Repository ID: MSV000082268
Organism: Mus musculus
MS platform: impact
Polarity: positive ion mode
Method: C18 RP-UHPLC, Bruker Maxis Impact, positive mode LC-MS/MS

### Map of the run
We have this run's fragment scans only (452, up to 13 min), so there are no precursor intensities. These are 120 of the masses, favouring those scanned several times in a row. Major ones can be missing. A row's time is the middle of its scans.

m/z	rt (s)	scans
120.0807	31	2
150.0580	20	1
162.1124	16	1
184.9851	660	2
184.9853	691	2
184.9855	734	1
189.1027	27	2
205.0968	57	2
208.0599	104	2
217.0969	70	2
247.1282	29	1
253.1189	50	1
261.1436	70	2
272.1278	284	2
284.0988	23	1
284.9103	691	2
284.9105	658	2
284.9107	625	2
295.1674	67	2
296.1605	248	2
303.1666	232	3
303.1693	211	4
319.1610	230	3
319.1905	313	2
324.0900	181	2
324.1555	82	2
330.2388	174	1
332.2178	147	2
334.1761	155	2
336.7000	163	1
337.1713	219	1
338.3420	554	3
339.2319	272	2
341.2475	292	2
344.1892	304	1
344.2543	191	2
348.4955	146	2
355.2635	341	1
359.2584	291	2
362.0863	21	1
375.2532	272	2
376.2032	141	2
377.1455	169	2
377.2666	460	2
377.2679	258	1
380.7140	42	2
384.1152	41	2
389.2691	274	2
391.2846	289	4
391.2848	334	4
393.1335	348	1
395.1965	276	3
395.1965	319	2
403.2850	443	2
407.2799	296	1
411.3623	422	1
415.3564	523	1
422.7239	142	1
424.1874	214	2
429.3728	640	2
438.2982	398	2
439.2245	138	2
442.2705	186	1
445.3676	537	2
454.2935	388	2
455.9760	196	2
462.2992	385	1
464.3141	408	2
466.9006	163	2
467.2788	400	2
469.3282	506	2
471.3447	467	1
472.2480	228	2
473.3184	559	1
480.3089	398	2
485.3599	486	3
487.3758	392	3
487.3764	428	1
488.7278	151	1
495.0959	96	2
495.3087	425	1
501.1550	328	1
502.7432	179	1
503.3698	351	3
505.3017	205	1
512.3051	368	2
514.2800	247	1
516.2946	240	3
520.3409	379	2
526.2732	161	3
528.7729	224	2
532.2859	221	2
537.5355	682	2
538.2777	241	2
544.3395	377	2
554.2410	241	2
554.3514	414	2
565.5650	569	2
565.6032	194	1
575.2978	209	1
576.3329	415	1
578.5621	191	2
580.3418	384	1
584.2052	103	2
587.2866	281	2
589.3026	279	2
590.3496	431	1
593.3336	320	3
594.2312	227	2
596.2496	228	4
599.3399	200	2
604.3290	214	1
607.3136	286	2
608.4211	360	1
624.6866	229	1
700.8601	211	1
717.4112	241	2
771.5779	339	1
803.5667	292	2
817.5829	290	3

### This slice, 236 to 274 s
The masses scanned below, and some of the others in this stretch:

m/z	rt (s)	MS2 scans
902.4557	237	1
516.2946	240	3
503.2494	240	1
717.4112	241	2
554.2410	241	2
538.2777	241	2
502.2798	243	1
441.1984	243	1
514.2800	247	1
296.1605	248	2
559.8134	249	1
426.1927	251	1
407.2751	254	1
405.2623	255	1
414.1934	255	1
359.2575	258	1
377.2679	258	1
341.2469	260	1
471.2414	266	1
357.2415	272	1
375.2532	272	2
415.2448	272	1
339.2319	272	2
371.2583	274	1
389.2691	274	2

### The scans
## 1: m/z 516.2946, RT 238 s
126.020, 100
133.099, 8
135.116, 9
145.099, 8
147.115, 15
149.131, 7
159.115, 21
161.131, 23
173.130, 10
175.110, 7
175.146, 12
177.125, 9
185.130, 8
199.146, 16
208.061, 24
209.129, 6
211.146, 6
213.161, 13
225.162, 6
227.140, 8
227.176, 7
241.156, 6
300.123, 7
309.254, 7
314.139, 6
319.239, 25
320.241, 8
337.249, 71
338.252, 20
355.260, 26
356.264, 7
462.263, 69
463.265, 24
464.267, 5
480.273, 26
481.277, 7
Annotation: Mass differences fit 2 H2O to 480.273, 3 H2O to 462.263. Formula: undetermined. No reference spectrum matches.

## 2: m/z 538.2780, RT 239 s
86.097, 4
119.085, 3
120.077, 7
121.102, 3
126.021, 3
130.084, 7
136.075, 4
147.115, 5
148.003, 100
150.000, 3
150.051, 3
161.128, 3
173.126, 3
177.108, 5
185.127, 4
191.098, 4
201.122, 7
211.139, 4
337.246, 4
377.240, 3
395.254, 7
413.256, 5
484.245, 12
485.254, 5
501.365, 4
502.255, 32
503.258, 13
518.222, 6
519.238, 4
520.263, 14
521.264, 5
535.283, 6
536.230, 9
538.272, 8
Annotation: Mass differences fit 2 H2O to 502.255, 3 H2O to 484.245. Formula: undetermined. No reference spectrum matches.

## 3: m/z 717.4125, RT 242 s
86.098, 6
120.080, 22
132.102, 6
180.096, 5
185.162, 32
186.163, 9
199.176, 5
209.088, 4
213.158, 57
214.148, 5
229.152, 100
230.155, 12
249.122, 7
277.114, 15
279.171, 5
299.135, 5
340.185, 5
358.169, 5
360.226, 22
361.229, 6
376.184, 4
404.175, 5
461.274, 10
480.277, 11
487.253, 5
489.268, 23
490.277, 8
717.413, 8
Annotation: Fragments with one fitting formula: 132.102 C6H14NO2+, 120.080 C8H10N+. Possible markers: 120.080 (phenylalanine immonium). Formula: undetermined. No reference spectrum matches.

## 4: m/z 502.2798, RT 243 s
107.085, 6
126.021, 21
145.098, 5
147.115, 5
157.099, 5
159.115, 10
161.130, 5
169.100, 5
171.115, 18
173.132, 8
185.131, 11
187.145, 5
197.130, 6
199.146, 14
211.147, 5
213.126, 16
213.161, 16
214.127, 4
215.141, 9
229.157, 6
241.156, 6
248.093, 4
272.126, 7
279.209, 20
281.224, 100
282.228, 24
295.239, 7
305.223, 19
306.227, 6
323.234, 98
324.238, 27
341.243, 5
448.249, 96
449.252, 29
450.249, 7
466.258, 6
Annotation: Fragments with one fitting formula: 173.132 C13H17+, 107.085 C8H11+. Formula: undetermined. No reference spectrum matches.

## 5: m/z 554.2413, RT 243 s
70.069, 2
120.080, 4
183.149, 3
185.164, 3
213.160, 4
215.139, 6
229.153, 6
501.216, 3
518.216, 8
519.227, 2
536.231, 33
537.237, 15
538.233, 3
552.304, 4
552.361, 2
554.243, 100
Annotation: Mass differences fit H2O to 536.231. Fragments with one fitting formula: 120.080 C8H10N+. Formula: undetermined. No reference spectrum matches.

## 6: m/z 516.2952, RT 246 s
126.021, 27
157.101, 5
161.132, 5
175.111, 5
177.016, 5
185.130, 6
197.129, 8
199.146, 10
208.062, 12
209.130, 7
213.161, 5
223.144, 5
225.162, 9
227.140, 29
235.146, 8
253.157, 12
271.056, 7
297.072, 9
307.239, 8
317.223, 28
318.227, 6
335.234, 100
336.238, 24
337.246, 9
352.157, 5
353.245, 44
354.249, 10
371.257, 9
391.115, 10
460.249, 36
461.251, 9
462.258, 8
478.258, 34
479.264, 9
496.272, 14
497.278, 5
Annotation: Fragments with one fitting formula: 161.132 C12H17+, 157.101 C12H13+. Formula: undetermined. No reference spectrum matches.

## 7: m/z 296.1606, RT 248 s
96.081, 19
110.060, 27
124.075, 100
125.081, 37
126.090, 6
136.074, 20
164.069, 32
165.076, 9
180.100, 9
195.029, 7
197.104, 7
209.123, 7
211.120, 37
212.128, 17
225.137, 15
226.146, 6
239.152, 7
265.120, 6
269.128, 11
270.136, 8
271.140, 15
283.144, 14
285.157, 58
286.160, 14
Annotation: Fragments with one fitting formula: 110.060 C6H8NO+, 96.081 C6H10N+. Formula: undetermined. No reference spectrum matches.

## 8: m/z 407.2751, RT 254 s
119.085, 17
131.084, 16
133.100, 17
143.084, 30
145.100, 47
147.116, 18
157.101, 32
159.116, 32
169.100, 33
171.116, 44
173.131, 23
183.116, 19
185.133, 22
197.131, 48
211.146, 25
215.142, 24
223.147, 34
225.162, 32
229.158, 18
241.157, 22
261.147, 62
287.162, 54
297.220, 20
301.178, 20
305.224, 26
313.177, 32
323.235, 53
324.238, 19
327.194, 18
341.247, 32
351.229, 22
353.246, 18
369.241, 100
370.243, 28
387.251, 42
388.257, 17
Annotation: Fragments with one fitting formula: 171.116 C13H15+, 157.101 C12H13+, 119.085 C9H11+. Formula: undetermined. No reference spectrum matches.

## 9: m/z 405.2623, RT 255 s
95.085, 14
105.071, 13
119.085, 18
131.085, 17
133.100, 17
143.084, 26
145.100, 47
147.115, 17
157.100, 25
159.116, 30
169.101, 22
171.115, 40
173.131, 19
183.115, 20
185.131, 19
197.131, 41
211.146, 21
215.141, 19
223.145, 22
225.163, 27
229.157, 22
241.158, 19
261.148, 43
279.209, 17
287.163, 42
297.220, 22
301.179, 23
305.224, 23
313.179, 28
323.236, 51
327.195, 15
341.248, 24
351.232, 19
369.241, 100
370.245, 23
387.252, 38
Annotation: Ion formula C24H37O5+; adduct and structure open. Class: Steroids and steroid derivatives.
Ranked candidates:
- CC(CCC(=O)O)C1CCC2C3C(=CC(=O)C12C)C1(C)CCC(O)CC1CC3O as [M+H]+ (10%)
- CC(CC(O)C(=O)O)C1CCC2C3C(=O)CC4CC(O)CCC4(C)C3CC(O)C12C as [M+H-H2O]+ (in silico) (10%)
- none of these (80%)
Peak assignments:
- 95.085 C7H11+
- 119.085 C9H11+
- 131.085 C10H11+
- 133.100 C10H13+
- 145.100 C11H13+
- 157.100 C12H13+
- 159.116 C12H15+
- 169.101 C13H13+
- 173.131 C13H17+
- 225.163 C17H21+
- 229.157 C16H21O+
- 241.158 C17H21O+
- 261.148 C16H21O3+
- 287.163 C18H23O3+
- 297.220 C21H29O+
- 301.179 C19H25O3+
- 323.236 C23H31O+
- 327.195 C21H27O3+
- 341.248 C23H33O2+ (loss of CH2O2 + H2O)
- 351.232 C24H31O2+ (loss of 3 H2O)
- 369.241 C24H33O3+ (loss of 2 H2O)
- 387.252 C24H35O4+ (loss of H2O)

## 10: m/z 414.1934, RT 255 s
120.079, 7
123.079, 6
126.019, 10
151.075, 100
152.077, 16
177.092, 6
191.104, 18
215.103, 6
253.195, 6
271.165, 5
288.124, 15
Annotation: Tentative composition C20H32NO6S+. This scan alone may not settle the call.
Peak assignments:
- 126.019 C5H4NO3+
- 151.075 C9H11O2+
- 253.195 C19H25+

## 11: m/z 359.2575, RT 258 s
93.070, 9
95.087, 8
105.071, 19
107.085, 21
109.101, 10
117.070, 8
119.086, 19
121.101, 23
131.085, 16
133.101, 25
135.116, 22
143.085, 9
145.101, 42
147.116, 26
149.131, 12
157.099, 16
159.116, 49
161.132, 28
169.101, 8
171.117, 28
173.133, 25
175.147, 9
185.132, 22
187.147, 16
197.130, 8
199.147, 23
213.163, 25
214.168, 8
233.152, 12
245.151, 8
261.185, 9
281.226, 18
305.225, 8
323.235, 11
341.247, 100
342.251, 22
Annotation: Ion formula C23H35O3+; adduct and structure open.
Peak assignments:
- 93.070 C7H9+
- 105.071 C8H9+
- 107.085 C8H11+
- 109.101 C8H13+
- 117.070 C9H9+
- 119.086 C9H11+
- 121.101 C9H13+
- 131.085 C10H11+
- 133.101 C10H13+
- 135.116 C10H15+
- 143.085 C11H11+
- 145.101 C11H13+
- 147.116 C11H15+
- 149.131 C11H17+
- 159.116 C12H15+
- 161.132 C12H17+
- 169.101 C13H13+
- 171.117 C13H15+
- 173.133 C13H17+
- 175.147 C13H19+
- 185.132 C14H17+
- 187.147 C14H19+
- 213.163 C16H21+
- 261.185 C17H25O2+ (loss of C6H10O)
- 281.226 C21H29+ (loss of C2H6O3)
- 305.225 C23H29+ (loss of 3 H2O)
- 323.235 C23H31O+ (loss of 2 H2O)
- 341.247 C23H33O2+ (loss of H2O)

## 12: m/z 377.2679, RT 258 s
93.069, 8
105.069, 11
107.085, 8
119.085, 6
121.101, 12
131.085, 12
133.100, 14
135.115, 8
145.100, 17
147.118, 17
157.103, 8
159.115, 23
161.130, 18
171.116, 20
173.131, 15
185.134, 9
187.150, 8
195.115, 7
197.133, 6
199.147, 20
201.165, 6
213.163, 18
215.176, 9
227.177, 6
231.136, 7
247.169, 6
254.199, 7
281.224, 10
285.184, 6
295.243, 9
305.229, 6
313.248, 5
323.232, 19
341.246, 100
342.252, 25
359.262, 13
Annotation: Tentative composition C23H37O4+. Another ion of the same compound would help confirm this.
Peak assignments:
- 93.069 C7H9+
- 105.069 C8H9+
- 107.085 C8H11+
- 119.085 C9H11+
- 121.101 C9H13+
- 131.085 C10H11+
- 133.100 C10H13+
- 171.116 C13H15+
- 197.133 C15H17+
- 199.147 C15H19+
- 213.163 C16H21+
- 247.169 C16H23O2+
- 341.246 C23H33O2+ (loss of 2 H2O)

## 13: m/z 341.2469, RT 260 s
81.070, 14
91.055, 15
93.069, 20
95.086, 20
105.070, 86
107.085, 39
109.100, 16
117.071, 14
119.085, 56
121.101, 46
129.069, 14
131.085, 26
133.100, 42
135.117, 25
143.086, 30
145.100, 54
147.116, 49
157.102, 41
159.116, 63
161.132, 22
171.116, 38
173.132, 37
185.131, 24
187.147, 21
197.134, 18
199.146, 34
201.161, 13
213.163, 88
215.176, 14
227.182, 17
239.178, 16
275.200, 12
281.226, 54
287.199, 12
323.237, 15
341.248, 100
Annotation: Ion formula C23H33O2+; adduct and structure open.
Peak assignments:
- 81.070 C6H9+
- 91.055 C7H7+
- 93.069 C7H9+
- 95.086 C7H11+
- 105.070 C8H9+
- 107.085 C8H11+
- 109.100 C8H13+
- 117.071 C9H9+
- 119.085 C9H11+
- 121.101 C9H13+
- 129.069 C10H9+
- 131.085 C10H11+
- 133.100 C10H13+
- 135.117 C10H15+
- 143.086 C11H11+
- 145.100 C11H13+
- 147.116 C11H15+
- 157.102 C12H13+
- 159.116 C12H15+
- 161.132 C12H17+
- 173.132 C13H17+
- 213.163 C16H21+
- 239.178 C18H23+
- 275.200 C18H27O2+ (loss of C5H6)
- 281.226 C21H29+ (loss of C2H4O2)
- 287.199 C19H27O2+ (loss of C4H6)
- 323.237 C23H31O+ (loss of H2O)
- 341.248 C23H33O2+ (precursor)

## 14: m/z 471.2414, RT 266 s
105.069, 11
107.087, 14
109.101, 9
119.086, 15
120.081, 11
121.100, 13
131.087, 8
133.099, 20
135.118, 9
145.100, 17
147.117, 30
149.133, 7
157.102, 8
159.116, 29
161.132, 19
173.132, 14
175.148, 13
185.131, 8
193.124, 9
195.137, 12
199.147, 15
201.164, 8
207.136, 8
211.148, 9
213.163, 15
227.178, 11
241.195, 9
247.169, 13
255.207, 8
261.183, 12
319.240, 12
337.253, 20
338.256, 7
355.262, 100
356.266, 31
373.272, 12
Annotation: Fragments with one fitting formula: 173.132 C13H17+, 161.132 C12H17+, 159.116 C12H15+, 149.133 C11H17+, 147.117 C11H15+, 145.100 C11H13+, 120.081 C8H10N+, 109.101 C8H13+. Formula: undetermined. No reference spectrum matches.

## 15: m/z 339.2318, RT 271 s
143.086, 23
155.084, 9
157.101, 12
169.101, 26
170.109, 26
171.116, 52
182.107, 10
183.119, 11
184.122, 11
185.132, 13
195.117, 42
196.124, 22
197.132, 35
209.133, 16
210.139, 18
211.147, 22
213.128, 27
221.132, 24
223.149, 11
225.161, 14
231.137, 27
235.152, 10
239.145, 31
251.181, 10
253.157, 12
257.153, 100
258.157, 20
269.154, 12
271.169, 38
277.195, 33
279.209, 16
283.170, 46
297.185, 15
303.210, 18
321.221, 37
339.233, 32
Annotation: Ion formula C23H31O2+; adduct and structure open.
Peak assignments:
- 143.086 C11H11+
- 155.084 C12H11+
- 157.101 C12H13+
- 169.101 C13H13+
- 170.109 C13H14+•
- 171.116 C13H15+
- 185.132 C14H17+
- 195.117 C15H15+
- 196.124 C15H16+•
- 197.132 C15H17+
- 209.133 C16H17+
- 210.139 C16H18+•
- 211.147 C16H19+
- 213.128 C15H17O+
- 221.132 C17H17+
- 223.149 C17H19+
- 231.137 C15H19O2+
- 257.153 C17H21O2+ (loss of C6H10)
- 269.154 C18H21O2+ (loss of C5H10)
- 271.169 C18H23O2+ (loss of C5H8)
- 277.195 C21H25+ (loss of C2H6O2)
- 283.170 C19H23O2+ (loss of C4H8)
- 297.185 C20H25O2+ (loss of C3H6)
- 303.210 C23H27+ (loss of 2 H2O)
- 321.221 C23H29O+ (loss of H2O)
- 339.233 C23H31O2+ (precursor)

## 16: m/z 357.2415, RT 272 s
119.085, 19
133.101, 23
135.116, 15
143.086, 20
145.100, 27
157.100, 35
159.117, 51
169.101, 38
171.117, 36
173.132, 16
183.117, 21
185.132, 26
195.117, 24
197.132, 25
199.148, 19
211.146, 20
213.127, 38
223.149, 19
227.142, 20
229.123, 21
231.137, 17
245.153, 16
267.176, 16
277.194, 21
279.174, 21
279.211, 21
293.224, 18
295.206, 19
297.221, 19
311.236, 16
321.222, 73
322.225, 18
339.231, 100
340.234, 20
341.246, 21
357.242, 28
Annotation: Level 3: related to the [M+H-2H2O]+ ion of 3-alpha-7-beta-12-keto, CC(CCC(=O)O)C1CCC2C3C(O)CC4CC(O)CCC4(C)C3CC(=O)C12C, with -CH2 (-14.0157 Da). That gives C23H33O3+. The link is tentative.
Peak assignments:
- 119.085 C9H11+
- 133.101 C10H13+
- 135.116 C10H15+
- 143.086 C11H11+
- 145.100 C11H13+
- 157.100 C12H13+
- 159.117 C12H15+
- 169.101 C13H13+
- 171.117 C13H15+
- 173.132 C13H17+
- 183.117 C14H15+
- 185.132 C14H17+
- 195.117 C15H15+
- 197.132 C15H17+
- 199.148 C15H19+
- 213.127 C15H17O+
- 223.149 C17H19+
- 227.142 C16H19O+
- 229.123 C15H17O2+
- 231.137 C15H19O2+
- 245.153 C16H21O2+
- 311.236 C22H31O+ (loss of CH2O2)
- 321.222 C23H29O+ (loss of 2 H2O)
- 339.231 C23H31O2+ (loss of H2O)
- 357.242 C23H33O3+ (precursor)

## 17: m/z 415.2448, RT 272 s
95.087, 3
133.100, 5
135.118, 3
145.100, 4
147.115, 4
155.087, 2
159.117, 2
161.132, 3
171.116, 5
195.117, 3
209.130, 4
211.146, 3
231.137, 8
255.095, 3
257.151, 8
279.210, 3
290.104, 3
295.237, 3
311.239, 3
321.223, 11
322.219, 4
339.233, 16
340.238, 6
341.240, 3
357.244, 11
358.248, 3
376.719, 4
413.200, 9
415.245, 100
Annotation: C23H36NaO5+; most likely C23H36O5 as [M+Na]+. No structure assigned.

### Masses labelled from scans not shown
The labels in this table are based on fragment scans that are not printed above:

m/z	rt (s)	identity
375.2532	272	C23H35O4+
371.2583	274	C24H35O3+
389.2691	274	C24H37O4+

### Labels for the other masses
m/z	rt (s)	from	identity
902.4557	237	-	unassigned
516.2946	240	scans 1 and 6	unassigned
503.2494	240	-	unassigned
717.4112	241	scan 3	unassigned
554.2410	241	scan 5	unassigned
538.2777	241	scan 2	unassigned
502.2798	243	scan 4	unassigned
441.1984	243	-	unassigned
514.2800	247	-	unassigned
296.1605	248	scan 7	unassigned
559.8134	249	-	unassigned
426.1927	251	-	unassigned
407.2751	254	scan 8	unassigned
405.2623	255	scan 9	C24H37O5+
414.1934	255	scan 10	tentatively C20H32NO6S+
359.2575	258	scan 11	C23H35O3+
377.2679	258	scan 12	tentatively C23H37O4+
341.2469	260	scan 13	C23H33O2+
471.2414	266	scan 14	unassigned
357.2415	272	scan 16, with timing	probably [M+H-2H2O]+ of the molecule that gives 415.2448 (C23H36O5)
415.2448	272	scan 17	probably C23H36O5 [M+Na]+
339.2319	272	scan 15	C23H31O2+

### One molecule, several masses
- At 272 s, 2 masses probably come from one molecule, C23H36O5: 415.2448 [M+Na]+ and 357.2415 [M+H-2H2O]+.